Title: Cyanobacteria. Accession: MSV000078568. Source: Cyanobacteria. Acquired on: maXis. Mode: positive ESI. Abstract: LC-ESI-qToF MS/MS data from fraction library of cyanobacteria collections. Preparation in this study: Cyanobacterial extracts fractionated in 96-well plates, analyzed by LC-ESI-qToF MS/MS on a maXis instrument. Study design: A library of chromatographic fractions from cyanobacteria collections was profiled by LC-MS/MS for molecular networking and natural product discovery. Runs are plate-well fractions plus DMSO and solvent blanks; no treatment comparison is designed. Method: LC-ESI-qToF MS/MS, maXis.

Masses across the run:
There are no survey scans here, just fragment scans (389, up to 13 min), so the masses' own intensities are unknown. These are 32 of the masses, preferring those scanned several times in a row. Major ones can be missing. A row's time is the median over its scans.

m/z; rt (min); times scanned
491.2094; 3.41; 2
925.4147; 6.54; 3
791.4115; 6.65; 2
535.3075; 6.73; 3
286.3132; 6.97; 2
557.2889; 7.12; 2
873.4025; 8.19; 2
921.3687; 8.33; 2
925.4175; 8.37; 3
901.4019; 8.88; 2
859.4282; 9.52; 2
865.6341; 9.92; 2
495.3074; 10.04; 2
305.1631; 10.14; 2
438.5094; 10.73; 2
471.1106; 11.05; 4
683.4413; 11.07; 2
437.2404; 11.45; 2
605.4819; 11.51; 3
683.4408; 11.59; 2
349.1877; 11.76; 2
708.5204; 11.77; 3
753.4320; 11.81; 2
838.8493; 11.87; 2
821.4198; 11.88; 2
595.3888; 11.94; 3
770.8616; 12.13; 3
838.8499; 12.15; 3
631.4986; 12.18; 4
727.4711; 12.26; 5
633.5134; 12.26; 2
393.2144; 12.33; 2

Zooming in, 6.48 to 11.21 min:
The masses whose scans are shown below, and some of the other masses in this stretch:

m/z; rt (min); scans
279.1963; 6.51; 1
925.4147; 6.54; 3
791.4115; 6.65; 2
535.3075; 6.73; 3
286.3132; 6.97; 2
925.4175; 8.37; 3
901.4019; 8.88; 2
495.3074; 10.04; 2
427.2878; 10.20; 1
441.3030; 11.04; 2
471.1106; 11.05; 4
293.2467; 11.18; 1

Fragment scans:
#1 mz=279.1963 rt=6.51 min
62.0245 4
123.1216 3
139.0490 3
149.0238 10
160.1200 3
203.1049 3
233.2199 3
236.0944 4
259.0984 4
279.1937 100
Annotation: Ion formula probably C17H27O3+. A better scan would help confirm this.

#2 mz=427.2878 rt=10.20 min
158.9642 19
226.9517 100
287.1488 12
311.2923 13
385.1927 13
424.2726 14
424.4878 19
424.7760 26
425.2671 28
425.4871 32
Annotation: Ion formula probably C27H39O4+. May be an in-source fragment.

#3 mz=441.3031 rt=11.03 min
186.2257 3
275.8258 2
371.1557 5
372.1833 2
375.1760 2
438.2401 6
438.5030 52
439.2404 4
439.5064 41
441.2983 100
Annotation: Ion formula probably C26H42NaO4+.

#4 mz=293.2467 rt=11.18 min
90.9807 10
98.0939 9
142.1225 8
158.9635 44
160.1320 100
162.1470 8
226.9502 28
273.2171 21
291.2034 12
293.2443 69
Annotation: Ion formula probably C14H33N2O4+. A better scan would help confirm this.

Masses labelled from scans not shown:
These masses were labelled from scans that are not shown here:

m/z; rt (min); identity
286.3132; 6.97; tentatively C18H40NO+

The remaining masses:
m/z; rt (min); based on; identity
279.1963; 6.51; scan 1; tentatively C17H27O3+
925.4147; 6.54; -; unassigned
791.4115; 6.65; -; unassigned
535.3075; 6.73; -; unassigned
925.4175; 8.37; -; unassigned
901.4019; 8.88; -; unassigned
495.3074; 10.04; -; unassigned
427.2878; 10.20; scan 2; tentatively C27H39O4+
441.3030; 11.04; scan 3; tentatively C26H42NaO4+
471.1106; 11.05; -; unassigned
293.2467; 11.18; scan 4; tentatively C14H33N2O4+